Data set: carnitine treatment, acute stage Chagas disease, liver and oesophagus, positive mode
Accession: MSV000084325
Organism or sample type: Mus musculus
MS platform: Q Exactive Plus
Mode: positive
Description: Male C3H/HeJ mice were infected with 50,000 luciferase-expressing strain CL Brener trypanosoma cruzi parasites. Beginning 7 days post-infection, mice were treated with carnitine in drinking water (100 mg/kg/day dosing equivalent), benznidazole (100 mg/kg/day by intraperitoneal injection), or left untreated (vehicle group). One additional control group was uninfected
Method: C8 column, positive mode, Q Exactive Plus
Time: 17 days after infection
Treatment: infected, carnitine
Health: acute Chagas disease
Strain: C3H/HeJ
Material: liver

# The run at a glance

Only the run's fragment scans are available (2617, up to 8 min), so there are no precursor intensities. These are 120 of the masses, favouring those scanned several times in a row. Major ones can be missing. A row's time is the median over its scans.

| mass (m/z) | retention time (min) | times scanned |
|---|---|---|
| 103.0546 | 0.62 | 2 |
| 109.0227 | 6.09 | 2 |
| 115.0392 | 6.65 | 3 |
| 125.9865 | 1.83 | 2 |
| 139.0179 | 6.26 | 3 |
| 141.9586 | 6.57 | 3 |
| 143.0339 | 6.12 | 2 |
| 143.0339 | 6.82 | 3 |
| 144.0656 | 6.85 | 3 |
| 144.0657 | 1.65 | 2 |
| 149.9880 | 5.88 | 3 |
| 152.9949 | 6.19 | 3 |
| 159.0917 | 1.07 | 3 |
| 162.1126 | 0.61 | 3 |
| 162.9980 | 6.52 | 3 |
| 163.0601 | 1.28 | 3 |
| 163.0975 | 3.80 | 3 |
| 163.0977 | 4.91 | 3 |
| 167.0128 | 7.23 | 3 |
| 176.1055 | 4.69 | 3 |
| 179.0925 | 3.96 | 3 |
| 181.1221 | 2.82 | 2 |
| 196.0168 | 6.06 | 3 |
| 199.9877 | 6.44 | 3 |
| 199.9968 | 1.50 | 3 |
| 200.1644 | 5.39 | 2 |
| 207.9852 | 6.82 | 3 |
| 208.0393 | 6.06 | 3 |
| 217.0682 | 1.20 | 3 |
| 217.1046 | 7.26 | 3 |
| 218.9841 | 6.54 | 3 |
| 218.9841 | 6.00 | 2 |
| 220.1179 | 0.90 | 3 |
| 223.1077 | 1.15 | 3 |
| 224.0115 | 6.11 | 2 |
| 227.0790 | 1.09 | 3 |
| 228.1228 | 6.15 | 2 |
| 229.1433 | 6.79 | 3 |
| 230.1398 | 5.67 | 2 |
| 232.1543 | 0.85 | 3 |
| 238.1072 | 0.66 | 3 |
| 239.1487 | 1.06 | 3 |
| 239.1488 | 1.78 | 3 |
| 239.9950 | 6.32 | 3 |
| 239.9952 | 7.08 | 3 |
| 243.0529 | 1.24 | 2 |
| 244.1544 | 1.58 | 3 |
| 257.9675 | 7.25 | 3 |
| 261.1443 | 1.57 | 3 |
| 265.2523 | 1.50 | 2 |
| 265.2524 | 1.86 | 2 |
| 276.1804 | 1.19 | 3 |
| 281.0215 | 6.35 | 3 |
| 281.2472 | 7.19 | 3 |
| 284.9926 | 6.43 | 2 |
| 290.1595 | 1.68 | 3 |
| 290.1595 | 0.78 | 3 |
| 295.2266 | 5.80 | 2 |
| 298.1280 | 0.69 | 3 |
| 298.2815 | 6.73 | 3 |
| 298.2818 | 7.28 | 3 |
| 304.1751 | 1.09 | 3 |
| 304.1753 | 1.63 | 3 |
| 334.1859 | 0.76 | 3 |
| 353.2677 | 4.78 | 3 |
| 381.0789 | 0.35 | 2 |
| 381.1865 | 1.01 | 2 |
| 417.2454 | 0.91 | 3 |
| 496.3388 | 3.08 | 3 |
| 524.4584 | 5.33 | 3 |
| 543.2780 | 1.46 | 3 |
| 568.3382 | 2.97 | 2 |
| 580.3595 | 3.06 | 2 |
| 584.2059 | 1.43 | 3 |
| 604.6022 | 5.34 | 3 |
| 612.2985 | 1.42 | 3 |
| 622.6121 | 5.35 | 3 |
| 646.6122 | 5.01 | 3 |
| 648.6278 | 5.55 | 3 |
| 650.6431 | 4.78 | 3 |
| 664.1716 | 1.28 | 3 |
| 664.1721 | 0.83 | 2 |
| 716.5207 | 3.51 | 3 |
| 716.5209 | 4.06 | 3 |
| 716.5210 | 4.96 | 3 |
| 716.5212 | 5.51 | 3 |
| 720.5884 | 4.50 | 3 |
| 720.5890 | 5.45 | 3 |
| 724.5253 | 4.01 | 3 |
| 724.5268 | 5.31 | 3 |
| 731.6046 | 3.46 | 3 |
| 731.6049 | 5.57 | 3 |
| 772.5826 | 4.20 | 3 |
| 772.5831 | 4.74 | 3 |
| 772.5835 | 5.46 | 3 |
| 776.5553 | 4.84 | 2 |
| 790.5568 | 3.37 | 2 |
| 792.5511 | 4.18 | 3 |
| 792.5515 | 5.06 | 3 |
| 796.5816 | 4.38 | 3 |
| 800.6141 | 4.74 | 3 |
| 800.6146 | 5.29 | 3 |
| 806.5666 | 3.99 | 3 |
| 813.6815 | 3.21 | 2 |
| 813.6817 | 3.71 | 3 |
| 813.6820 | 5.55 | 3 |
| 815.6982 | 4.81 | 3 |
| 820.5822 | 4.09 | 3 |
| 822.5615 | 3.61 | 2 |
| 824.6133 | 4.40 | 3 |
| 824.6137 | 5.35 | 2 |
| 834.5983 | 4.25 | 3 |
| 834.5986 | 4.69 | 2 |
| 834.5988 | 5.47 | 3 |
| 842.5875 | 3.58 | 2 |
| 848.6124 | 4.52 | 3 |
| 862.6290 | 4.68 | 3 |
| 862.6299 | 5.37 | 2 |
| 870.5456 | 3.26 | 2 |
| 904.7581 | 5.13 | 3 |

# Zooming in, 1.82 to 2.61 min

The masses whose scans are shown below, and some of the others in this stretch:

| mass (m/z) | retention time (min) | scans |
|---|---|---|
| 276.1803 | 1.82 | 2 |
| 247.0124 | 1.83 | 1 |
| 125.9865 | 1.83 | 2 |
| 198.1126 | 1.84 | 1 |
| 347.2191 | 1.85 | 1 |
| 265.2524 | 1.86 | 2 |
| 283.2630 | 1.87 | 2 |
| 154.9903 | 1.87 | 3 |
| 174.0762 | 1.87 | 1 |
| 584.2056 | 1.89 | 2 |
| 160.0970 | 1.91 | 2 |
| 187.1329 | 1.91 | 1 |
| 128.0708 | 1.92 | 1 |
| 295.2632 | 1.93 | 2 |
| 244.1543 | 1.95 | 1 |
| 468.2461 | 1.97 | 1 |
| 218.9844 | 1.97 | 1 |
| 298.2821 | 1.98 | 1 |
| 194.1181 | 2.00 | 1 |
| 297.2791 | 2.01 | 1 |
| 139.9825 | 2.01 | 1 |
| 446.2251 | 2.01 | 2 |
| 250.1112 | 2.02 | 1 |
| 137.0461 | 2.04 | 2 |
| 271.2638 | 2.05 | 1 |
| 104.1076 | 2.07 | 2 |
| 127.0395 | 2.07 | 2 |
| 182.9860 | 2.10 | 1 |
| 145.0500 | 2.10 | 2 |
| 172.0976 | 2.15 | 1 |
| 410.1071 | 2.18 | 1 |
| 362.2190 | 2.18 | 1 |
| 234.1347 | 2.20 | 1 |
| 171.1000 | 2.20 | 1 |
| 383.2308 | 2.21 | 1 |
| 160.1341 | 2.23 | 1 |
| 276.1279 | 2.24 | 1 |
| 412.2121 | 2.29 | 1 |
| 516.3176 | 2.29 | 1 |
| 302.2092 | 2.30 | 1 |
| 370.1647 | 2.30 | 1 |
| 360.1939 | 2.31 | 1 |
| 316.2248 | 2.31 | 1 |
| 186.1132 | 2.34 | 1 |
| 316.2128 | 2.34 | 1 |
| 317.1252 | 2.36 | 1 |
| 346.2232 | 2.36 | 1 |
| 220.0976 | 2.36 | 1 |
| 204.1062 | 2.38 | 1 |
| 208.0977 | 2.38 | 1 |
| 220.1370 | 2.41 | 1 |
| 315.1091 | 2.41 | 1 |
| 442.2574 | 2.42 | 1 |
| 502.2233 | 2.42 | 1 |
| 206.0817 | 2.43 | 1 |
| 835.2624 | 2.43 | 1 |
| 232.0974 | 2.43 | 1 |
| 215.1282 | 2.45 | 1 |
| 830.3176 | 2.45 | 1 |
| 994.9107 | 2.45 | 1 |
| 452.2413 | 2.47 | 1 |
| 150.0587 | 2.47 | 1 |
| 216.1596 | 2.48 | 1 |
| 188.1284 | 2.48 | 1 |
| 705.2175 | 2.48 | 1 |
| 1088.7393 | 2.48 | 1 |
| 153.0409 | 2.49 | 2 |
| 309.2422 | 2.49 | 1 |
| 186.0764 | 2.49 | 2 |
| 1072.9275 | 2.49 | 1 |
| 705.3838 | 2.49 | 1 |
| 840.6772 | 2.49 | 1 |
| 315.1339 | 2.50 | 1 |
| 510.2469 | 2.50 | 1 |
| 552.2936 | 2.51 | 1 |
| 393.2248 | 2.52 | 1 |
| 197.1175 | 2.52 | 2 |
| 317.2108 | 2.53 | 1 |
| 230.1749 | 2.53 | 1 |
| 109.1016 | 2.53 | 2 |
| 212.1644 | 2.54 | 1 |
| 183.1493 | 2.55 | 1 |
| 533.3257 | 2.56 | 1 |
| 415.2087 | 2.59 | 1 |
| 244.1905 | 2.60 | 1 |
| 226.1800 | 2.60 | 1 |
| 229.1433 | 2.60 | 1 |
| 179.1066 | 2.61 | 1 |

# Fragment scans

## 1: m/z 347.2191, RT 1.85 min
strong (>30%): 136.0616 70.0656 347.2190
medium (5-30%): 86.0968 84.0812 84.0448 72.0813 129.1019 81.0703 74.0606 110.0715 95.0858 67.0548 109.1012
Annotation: Low-mass fragments fit 110.0715 C5H8N3+, 109.1012 C8H13+, 95.0858 C7H11+, 86.0968 C5H12N+, 84.0812 C5H10N+, 84.0448 C4H6NO+, 81.0703 C6H9+, 74.0606 C3H8NO+, 72.0813 C4H10N+, 70.0656 C4H8N+, 67.0548 C5H7+. Candidate ion formulas, none certain: C17H27N6O2+, score 0.47. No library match.

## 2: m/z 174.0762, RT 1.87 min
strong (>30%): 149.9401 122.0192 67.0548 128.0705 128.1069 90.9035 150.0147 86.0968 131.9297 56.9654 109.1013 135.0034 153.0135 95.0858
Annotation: Best ion formula, uncertain: C7H12NO4+. A better scan would help confirm this. Some main peaks are unassigned, so the spectrum may be mixed.

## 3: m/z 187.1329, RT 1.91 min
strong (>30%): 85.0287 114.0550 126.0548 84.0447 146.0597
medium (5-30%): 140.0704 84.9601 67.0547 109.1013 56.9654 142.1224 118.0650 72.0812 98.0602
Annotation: Best ion formula, uncertain: C10H19O3+. Some main peaks are unassigned, so the spectrum may be mixed.

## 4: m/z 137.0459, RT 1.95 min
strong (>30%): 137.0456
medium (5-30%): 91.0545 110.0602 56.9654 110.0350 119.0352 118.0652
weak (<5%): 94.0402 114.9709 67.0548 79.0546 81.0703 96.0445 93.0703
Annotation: C5H5N4O+; most likely C5H4N4O as [M+H]+. No structure assigned.

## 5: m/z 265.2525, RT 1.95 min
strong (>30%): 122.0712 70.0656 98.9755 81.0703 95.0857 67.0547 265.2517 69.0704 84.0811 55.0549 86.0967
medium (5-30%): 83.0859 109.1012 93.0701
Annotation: Low-mass fragments fit 109.1012 C8H13+, 95.0857 C7H11+, 93.0701 C7H9+, 83.0859 C6H11+, 81.0703 C6H9+, 69.0704 C5H9+, 67.0547 C5H7+, 55.0549 C4H7+. Formula: undetermined. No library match.

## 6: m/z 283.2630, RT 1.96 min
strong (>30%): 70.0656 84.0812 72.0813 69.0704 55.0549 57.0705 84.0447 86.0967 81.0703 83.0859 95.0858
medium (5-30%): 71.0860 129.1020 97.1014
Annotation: Low-mass fragments fit 97.1014 C7H13+, 95.0858 C7H11+, 83.0859 C6H11+, 81.0703 C6H9+, 72.0813 C4H10N+, 71.0860 C5H11+, 70.0656 C4H8N+, 69.0704 C5H9+, 57.0705 C4H9+, 55.0549 C4H7+. Formula: undetermined. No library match.

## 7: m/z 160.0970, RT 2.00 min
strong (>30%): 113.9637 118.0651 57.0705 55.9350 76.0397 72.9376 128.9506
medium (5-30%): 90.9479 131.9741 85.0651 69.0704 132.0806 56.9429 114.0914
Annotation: C7H14NO3+; most likely C7H13NO3 as [M+H]+. No structure assigned. Some main peaks are unassigned, so the spectrum may be mixed.

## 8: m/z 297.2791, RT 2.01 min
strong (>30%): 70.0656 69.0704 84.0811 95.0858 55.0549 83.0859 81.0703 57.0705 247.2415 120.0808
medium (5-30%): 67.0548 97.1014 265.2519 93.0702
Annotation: Low-mass fragments fit 97.1014 C7H13+, 95.0858 C7H11+, 93.0702 C7H9+, 84.0811 C5H10N+, 83.0859 C6H11+, 81.0703 C6H9+, 70.0656 C4H8N+, 69.0704 C5H9+, 67.0548 C5H7+, 57.0705 C4H9+, 55.0549 C4H7+. Formula: undetermined. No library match.

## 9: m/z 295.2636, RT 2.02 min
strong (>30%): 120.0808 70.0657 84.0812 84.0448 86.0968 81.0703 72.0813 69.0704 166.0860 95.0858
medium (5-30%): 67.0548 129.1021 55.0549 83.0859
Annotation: Low-mass fragments fit 95.0858 C7H11+, 86.0968 C5H12N+, 84.0812 C5H10N+, 84.0448 C4H6NO+, 83.0859 C6H11+, 81.0703 C6H9+, 72.0813 C4H10N+, 70.0657 C4H8N+, 69.0704 C5H9+, 67.0548 C5H7+, 55.0549 C4H7+. Formula: undetermined. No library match.

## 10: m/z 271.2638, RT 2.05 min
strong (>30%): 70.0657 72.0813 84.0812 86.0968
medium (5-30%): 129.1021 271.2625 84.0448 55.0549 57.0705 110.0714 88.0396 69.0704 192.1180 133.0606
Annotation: Low-mass fragments fit 70.0657 C4H8N+, 69.0704 C5H9+, 57.0705 C4H9+, 55.0549 C4H7+. Formula: undetermined. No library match.

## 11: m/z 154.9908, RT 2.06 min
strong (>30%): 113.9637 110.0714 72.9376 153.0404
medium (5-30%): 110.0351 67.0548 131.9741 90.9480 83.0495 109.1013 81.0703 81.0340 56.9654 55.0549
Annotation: Likely iron adduct ion: FeC4H7N2O+.

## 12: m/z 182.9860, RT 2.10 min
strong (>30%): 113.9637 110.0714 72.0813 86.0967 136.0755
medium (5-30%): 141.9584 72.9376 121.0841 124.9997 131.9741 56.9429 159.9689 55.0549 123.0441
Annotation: Likely iron adduct ion: FeC5H7N2O2+.

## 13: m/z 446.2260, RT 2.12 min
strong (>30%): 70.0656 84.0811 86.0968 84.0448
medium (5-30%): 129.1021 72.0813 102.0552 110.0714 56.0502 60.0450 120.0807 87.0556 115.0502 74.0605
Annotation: C18H32N5O8+; most likely C18H31N5O8 as [M+H]+. No structure assigned.
Assigned peaks:
56.0502 C3H6N+
60.0450 C2H6NO+
70.0656 C4H8N+
72.0813 C4H10N+
74.0605 C3H8NO+
84.0448 C4H6NO+
84.0811 C5H10N+
86.0968 C5H12N+
87.0556 C3H7N2O+
102.0552 C4H8NO2+
110.0714 C5H8N3+
115.0502 C4H7N2O2+
120.0807 C8H10N+
129.1021 C6H13N2O+

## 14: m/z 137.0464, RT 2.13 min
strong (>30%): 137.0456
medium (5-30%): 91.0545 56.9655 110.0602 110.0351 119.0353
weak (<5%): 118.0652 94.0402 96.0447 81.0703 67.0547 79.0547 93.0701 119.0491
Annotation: C5H5N4O+; most likely C5H4N4O as [M+H]+. No structure assigned.

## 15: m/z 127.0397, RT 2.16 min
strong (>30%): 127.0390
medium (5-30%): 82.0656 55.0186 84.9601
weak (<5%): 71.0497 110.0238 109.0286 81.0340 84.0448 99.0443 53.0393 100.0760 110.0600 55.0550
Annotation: Losses from the precursor: H2O to 109.0286, CO to 99.0443, CH2O2 to 81.0340, C2H2O3 to 53.0393. Low-mass fragments fit 109.0286 C6H5O2+, 99.0443 C5H7O2+, 81.0340 C5H5O+, 71.0497 C4H7O+, 55.0550 C4H7+, 55.0186 C3H3O+, 53.0393 C4H5+. Formula: undetermined. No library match.

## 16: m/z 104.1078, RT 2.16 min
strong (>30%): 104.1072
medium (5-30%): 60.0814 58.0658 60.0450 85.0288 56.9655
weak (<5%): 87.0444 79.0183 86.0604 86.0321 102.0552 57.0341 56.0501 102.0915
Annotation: Losses from the precursor: C2H6O to 58.0658. Low-mass fragments fit 102.0915 C5H12NO+, 60.0814 C3H10N+, 60.0450 C2H6NO+, 58.0658 C3H8N+. Formula: undetermined. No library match.

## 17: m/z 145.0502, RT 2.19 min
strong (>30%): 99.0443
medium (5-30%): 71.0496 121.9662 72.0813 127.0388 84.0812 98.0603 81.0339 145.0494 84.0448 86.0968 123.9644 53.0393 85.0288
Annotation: Losses from the precursor: CH2O2 to 99.0443, CH2O2 + H2O to 81.0339, C2H2O3 to 71.0496. Low-mass fragments fit 99.0443 C5H7O2+, 85.0288 C4H5O2+, 84.0448 C4H6NO+, 81.0339 C5H5O+, 71.0496 C4H7O+, 53.0393 C4H5+. Formula: undetermined. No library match.

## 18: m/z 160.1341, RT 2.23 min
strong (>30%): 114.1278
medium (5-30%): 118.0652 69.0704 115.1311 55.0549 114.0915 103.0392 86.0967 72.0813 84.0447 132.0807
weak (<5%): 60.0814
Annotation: Low-mass fragments fit 114.1278 C7H16N+, 114.0915 C6H12NO+, 86.0967 C5H12N+, 72.0813 C4H10N+, 69.0704 C5H9+, 55.0549 C4H7+. Formula: undetermined. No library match.

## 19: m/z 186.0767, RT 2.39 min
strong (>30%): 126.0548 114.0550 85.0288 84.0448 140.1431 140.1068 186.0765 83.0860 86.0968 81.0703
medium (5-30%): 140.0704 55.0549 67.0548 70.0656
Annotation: Best ion formula, uncertain: C8H12NO4+. A better scan would help confirm this.
Assigned peaks:
55.0549 C4H7+ (C4H5NO4 lost)
67.0548 C5H7+ (C3H5NO4 lost)
70.0656 C4H8N+ (C4H4O4 lost)
81.0703 C6H9+ (C2H3NO4 lost)
83.0860 C6H11+ (C2HNO4 lost)
84.0448 C4H6NO+ (C4H6O3 lost)
85.0288 C4H5O2+ (C4H7NO2 lost)
86.0968 C5H12N+ (C3O4 lost)
114.0550 C5H8NO2+ (C3H4O2 lost)
126.0548 C6H8NO2+ (C2H4O2 lost)
140.0704 C7H10NO2+ (CH2O2 lost)

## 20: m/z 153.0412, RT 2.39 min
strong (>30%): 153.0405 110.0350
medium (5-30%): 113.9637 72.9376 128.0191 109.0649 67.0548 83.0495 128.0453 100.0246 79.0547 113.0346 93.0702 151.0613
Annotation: Best ion formula, uncertain: C5H5N4O2+. A better scan would help confirm this.

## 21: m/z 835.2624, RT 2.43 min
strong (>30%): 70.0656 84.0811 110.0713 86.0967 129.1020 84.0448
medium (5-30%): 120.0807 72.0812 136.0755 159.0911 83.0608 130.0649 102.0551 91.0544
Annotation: Low-mass fragments fit 130.0649 C9H8N+, 120.0807 C8H10N+, 110.0713 C5H8N3+, 102.0551 C4H8NO2+, 91.0544 C7H7+, 86.0967 C5H12N+, 84.0811 C5H10N+, 84.0448 C4H6NO+, 83.0608 C4H7N2+, 72.0812 C4H10N+, 70.0656 C4H8N+. Formula: undetermined. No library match.

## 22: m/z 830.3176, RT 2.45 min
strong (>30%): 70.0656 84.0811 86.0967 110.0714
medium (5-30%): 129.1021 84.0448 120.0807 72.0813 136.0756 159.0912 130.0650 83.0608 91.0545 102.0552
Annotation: Low-mass fragments fit 159.0912 C10H11N2+, 130.0650 C9H8N+, 120.0807 C8H10N+, 110.0714 C5H8N3+, 102.0552 C4H8NO2+, 91.0545 C7H7+, 86.0967 C5H12N+, 84.0811 C5H10N+, 84.0448 C4H6NO+, 83.0608 C4H7N2+, 72.0813 C4H10N+, 70.0656 C4H8N+. Formula: undetermined. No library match.

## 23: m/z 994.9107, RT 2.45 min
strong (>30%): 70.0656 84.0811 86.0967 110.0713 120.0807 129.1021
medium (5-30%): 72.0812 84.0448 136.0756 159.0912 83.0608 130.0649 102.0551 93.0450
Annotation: Low-mass fragments fit 159.0912 C10H11N2+, 130.0649 C9H8N+, 120.0807 C8H10N+, 110.0713 C5H8N3+, 102.0551 C4H8NO2+, 93.0450 C5H5N2+, 86.0967 C5H12N+, 84.0811 C5H10N+, 84.0448 C4H6NO+, 83.0608 C4H7N2+, 72.0812 C4H10N+, 70.0656 C4H8N+. Formula: undetermined. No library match.

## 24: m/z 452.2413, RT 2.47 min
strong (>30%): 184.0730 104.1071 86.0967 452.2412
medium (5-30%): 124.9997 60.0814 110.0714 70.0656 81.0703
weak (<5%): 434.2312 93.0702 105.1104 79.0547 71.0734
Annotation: C20H39NO8P+; most likely C20H38NO8P as [M+H]+. No structure assigned. Likely class: Glycerophospholipids.
Assigned peaks:
60.0814 C3H10N+
70.0656 C4H8N+
79.0547 C6H7+
81.0703 C6H9+
86.0967 C5H12N+
93.0702 C7H9+
104.1071 C5H14NO+
124.9997 C2H6O4P+
184.0730 C5H15NO4P+
434.2312 C20H37NO7P+ (H2O lost)
452.2412 precursor

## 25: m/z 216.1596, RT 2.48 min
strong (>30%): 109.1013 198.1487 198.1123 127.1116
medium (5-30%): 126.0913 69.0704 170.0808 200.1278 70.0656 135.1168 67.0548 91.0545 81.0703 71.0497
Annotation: Best ion formula, uncertain: C11H22NO3+.
Assigned peaks:
67.0548 C5H7+ (C6H15NO3 lost)
69.0704 C5H9+ (C6H13NO3 lost)
70.0656 C4H8N+ (C7H14O3 lost)
71.0497 C4H7O+ (C7H15NO2 lost)
81.0703 C6H9+ (C5H13NO3 lost)
91.0545 C7H7+
109.1013 C8H13+ (C3H9NO3 lost)
126.0913 C7H12NO+ (C4H10O2 lost)
127.1116 C8H15O+ (C3H7NO2 lost)
135.1168 C10H15+
198.1487 C11H20NO2+ (H2O lost)
200.1278 C10H18NO3+ (CH4 lost)

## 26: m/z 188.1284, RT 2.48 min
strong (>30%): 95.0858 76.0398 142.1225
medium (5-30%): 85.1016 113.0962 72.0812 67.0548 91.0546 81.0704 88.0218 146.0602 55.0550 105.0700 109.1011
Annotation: C9H18NO3+; most likely C9H17NO3 as [M+H]+. No structure assigned.
Assigned peaks:
55.0550 C4H7+ (C5H11NO3 lost)
67.0548 C5H7+ (C4H11NO3 lost)
72.0812 C4H10N+ (C5H8O3 lost)
76.0398 C2H6NO2+ (C7H12O lost)
81.0704 C6H9+ (C3H9NO3 lost)
85.1016 C6H13+ (C3H5NO3 lost)
91.0546 C7H7+
95.0858 C7H11+ (C2H7NO3 lost)
105.0700 C8H9+
109.1011 C8H13+ (CH5NO3 lost)
113.0962 C7H13O+ (C2H5NO2 lost)
142.1225 C8H16NO+ (CH2O2 lost)

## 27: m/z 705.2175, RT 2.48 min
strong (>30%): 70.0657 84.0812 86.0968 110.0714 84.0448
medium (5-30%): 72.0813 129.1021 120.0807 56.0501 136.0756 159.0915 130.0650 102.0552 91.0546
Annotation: Low-mass fragments fit 159.0915 C10H11N2+, 130.0650 C9H8N+, 120.0807 C8H10N+, 110.0714 C5H8N3+, 102.0552 C4H8NO2+, 91.0546 C7H7+, 86.0968 C5H12N+, 84.0812 C5H10N+, 84.0448 C4H6NO+, 72.0813 C4H10N+, 70.0657 C4H8N+, 56.0501 C3H6N+. Formula: undetermined. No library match.

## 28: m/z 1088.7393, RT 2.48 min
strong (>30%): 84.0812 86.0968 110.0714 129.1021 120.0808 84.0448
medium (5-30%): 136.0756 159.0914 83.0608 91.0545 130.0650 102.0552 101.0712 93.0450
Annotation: Low-mass fragments fit 159.0914 C10H11N2+, 130.0650 C9H8N+, 120.0808 C8H10N+, 110.0714 C5H8N3+, 102.0552 C4H8NO2+, 101.0712 C4H9N2O+, 93.0450 C5H5N2+, 91.0545 C7H7+, 86.0968 C5H12N+, 84.0812 C5H10N+, 84.0448 C4H6NO+, 83.0608 C4H7N2+. Formula: undetermined. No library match.

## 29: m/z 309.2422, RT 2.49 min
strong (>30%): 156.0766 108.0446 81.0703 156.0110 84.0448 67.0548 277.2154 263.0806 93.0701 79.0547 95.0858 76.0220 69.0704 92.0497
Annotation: Low-mass fragments fit 108.0446 C6H6NO+, 95.0858 C7H11+, 93.0701 C7H9+, 92.0497 C6H6N+, 84.0448 C4H6NO+, 81.0703 C6H9+, 79.0547 C6H7+, 69.0704 C5H9+, 67.0548 C5H7+. Formula: undetermined. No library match.

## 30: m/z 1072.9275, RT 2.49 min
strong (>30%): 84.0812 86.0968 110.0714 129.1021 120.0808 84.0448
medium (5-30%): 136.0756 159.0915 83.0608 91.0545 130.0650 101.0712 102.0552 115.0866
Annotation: Low-mass fragments fit 159.0915 C10H11N2+, 130.0650 C9H8N+, 120.0808 C8H10N+, 115.0866 C5H11N2O+, 110.0714 C5H8N3+, 102.0552 C4H8NO2+, 101.0712 C4H9N2O+, 91.0545 C7H7+, 86.0968 C5H12N+, 84.0812 C5H10N+, 84.0448 C4H6NO+, 83.0608 C4H7N2+. Formula: undetermined. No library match.

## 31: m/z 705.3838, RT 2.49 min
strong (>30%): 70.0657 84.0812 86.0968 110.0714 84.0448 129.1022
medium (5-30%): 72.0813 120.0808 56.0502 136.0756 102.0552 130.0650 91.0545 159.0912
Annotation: Low-mass fragments fit 159.0912 C10H11N2+, 130.0650 C9H8N+, 120.0808 C8H10N+, 110.0714 C5H8N3+, 102.0552 C4H8NO2+, 91.0545 C7H7+, 86.0968 C5H12N+, 84.0812 C5H10N+, 84.0448 C4H6NO+, 72.0813 C4H10N+, 70.0657 C4H8N+, 56.0502 C3H6N+. Formula: undetermined. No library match.

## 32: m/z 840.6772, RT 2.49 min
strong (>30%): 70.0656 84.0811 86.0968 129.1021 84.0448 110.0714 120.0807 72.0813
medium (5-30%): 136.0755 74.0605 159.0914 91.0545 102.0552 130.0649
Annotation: Low-mass fragments fit 159.0914 C10H11N2+, 130.0649 C9H8N+, 120.0807 C8H10N+, 110.0714 C5H8N3+, 102.0552 C4H8NO2+, 91.0545 C7H7+, 86.0968 C5H12N+, 84.0811 C5H10N+, 84.0448 C4H6NO+, 74.0605 C3H8NO+, 72.0813 C4H10N+, 70.0656 C4H8N+. Formula: undetermined. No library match.

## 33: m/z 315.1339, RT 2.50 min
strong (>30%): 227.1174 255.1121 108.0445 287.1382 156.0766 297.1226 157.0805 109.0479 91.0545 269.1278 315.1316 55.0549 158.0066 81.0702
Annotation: Best ion formula, uncertain: C17H19N2O4+.
Assigned peaks:
55.0549 C4H7+
81.0702 C6H9+
91.0545 C7H7+
108.0445 C6H6NO+
227.1174 C14H15N2O+ (C3H4O3 lost)
255.1121 C15H15N2O2+ (C2H4O2 lost)
269.1278 C16H17N2O2+ (CH2O2 lost)
287.1382 C16H19N2O3+ (CO lost)
297.1226 C17H17N2O3+ (H2O lost)
315.1316 precursor

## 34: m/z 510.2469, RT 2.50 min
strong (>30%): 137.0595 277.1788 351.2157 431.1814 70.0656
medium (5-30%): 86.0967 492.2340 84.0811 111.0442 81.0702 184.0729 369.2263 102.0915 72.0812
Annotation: Best ion formula, uncertain: C21H40N3O9S+. Another ion of the same compound would help confirm this.
Assigned peaks:
70.0656 C4H8N+
72.0812 C4H10N+
81.0702 C6H9+
84.0811 C5H10N+
86.0967 C5H12N+
102.0915 C5H12NO+
111.0442 C6H7O2+
137.0595 C8H9O2+
277.1788 C15H23N3O2+•

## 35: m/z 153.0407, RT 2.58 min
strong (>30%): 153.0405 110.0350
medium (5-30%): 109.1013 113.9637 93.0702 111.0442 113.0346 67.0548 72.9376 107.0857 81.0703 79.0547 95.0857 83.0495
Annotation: Best ion formula, uncertain: C5H5N4O2+.

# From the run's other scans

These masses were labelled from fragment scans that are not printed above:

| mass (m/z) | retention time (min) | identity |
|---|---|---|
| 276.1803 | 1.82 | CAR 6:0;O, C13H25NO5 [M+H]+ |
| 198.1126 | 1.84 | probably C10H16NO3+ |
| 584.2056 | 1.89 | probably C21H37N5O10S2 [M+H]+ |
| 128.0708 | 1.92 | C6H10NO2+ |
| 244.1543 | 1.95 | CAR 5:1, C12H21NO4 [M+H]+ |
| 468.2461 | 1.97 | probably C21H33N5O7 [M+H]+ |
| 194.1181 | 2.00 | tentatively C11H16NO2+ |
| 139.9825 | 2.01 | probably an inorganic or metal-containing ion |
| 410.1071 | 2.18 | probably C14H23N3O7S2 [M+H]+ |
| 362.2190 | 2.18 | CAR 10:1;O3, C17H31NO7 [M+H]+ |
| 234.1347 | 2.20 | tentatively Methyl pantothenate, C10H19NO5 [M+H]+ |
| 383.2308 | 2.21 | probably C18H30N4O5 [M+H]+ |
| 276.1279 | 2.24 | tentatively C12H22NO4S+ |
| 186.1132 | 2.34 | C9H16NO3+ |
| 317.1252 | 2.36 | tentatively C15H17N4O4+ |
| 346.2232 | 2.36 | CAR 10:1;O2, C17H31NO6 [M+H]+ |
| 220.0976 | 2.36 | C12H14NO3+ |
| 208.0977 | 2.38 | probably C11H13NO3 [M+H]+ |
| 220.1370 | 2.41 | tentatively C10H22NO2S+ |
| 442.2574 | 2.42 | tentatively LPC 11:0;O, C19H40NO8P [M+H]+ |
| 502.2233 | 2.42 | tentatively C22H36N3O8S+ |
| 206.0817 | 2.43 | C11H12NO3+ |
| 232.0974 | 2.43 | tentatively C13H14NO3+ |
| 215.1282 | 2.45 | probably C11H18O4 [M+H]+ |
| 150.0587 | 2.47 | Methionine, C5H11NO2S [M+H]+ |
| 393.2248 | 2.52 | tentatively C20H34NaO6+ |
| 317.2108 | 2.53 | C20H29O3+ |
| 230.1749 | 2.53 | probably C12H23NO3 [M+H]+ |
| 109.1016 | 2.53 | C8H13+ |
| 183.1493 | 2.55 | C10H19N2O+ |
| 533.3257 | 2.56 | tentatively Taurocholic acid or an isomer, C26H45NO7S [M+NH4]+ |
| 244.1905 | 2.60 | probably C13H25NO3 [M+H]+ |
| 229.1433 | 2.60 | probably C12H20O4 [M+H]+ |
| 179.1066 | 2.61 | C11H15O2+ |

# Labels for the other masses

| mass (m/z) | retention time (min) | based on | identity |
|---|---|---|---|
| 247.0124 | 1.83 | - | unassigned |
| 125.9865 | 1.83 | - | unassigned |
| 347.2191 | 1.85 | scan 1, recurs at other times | unassigned (perhaps background, or a peak's tail) |
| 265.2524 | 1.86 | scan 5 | unassigned |
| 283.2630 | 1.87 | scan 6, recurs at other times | unassigned (perhaps background, or a peak's tail) |
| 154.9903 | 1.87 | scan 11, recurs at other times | probably an iron adduct ion (perhaps background, or a peak's tail) |
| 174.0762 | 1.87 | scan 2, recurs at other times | tentatively C7H12NO4+ (the spectrum may be mixed) (perhaps background, or a peak's tail) |
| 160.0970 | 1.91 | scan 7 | probably C7H13NO3 [M+H]+ (the spectrum may be mixed) |
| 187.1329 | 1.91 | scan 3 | tentatively C10H19O3+ (the spectrum may be mixed) |
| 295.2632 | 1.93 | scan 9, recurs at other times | unassigned (perhaps background, or a peak's tail) |
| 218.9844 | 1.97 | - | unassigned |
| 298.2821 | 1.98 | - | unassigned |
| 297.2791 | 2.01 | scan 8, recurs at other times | unassigned (perhaps background, or a peak's tail) |
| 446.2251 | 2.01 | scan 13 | probably C18H31N5O8 [M+H]+ |
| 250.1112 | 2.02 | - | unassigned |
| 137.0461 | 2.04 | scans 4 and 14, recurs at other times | probably C5H4N4O [M+H]+ (perhaps background, or a peak's tail) |
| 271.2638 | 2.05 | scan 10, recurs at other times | unassigned (perhaps background, or a peak's tail) |
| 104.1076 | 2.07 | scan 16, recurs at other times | unassigned (perhaps background, or a peak's tail) |
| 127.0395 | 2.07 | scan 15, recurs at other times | unassigned (perhaps background, or a peak's tail) |
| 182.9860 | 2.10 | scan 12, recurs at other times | probably an iron adduct ion (perhaps background, or a peak's tail) |
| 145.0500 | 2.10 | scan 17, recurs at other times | unassigned (perhaps background, or a peak's tail) |
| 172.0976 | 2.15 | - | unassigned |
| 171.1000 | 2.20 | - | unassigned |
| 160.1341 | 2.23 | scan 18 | unassigned |
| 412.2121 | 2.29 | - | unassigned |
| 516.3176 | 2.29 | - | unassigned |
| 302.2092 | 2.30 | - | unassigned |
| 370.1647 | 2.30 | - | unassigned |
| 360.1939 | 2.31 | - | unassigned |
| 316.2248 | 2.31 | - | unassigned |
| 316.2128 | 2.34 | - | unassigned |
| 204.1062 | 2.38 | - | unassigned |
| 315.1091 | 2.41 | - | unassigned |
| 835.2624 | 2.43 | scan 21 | unassigned |
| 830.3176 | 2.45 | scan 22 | unassigned |
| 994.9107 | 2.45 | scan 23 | unassigned |
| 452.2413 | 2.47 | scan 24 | probably C20H38NO8P [M+H]+ |
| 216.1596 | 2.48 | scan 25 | tentatively C11H22NO3+ |
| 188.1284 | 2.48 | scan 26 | probably C9H17NO3 [M+H]+ |
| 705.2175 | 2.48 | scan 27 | unassigned |
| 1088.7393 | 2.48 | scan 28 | unassigned |
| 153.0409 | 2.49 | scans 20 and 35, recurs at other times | tentatively C5H5N4O2+ (perhaps background, or a peak's tail) |
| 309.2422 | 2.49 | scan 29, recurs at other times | unassigned (perhaps background, or a peak's tail) |
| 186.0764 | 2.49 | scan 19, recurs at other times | tentatively C8H12NO4+ (perhaps background, or a peak's tail) |
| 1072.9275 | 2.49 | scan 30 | unassigned |
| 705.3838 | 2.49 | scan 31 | unassigned |
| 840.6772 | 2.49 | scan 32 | unassigned |
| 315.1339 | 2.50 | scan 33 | tentatively C17H19N2O4+ |
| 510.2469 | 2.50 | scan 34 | tentatively C21H40N3O9S+ |
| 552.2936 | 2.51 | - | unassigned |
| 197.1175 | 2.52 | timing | probably [M+H-H2O]+ of the molecule that gives 215.1282 (C11H18O4) |
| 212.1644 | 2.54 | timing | probably [M+H-H2O]+ of the molecule that gives 230.1749 (C12H23NO3) |
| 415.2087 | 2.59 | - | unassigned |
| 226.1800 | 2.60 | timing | probably [M+H-H2O]+ of the molecule that gives 244.1905 (C13H25NO3) |

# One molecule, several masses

- At 2.45 min, 2 masses probably come from one molecule, C11H18O4: 215.1282 [M+H]+ and 197.1175 [M+H-H2O]+.
- At 2.53 min, 2 masses probably come from one molecule, C12H23NO3: 230.1749 [M+H]+ and 212.1644 [M+H-H2O]+.
- At 2.60 min, 2 masses probably come from one molecule, C13H25NO3: 244.1905 [M+H]+ and 226.1800 [M+H-H2O]+.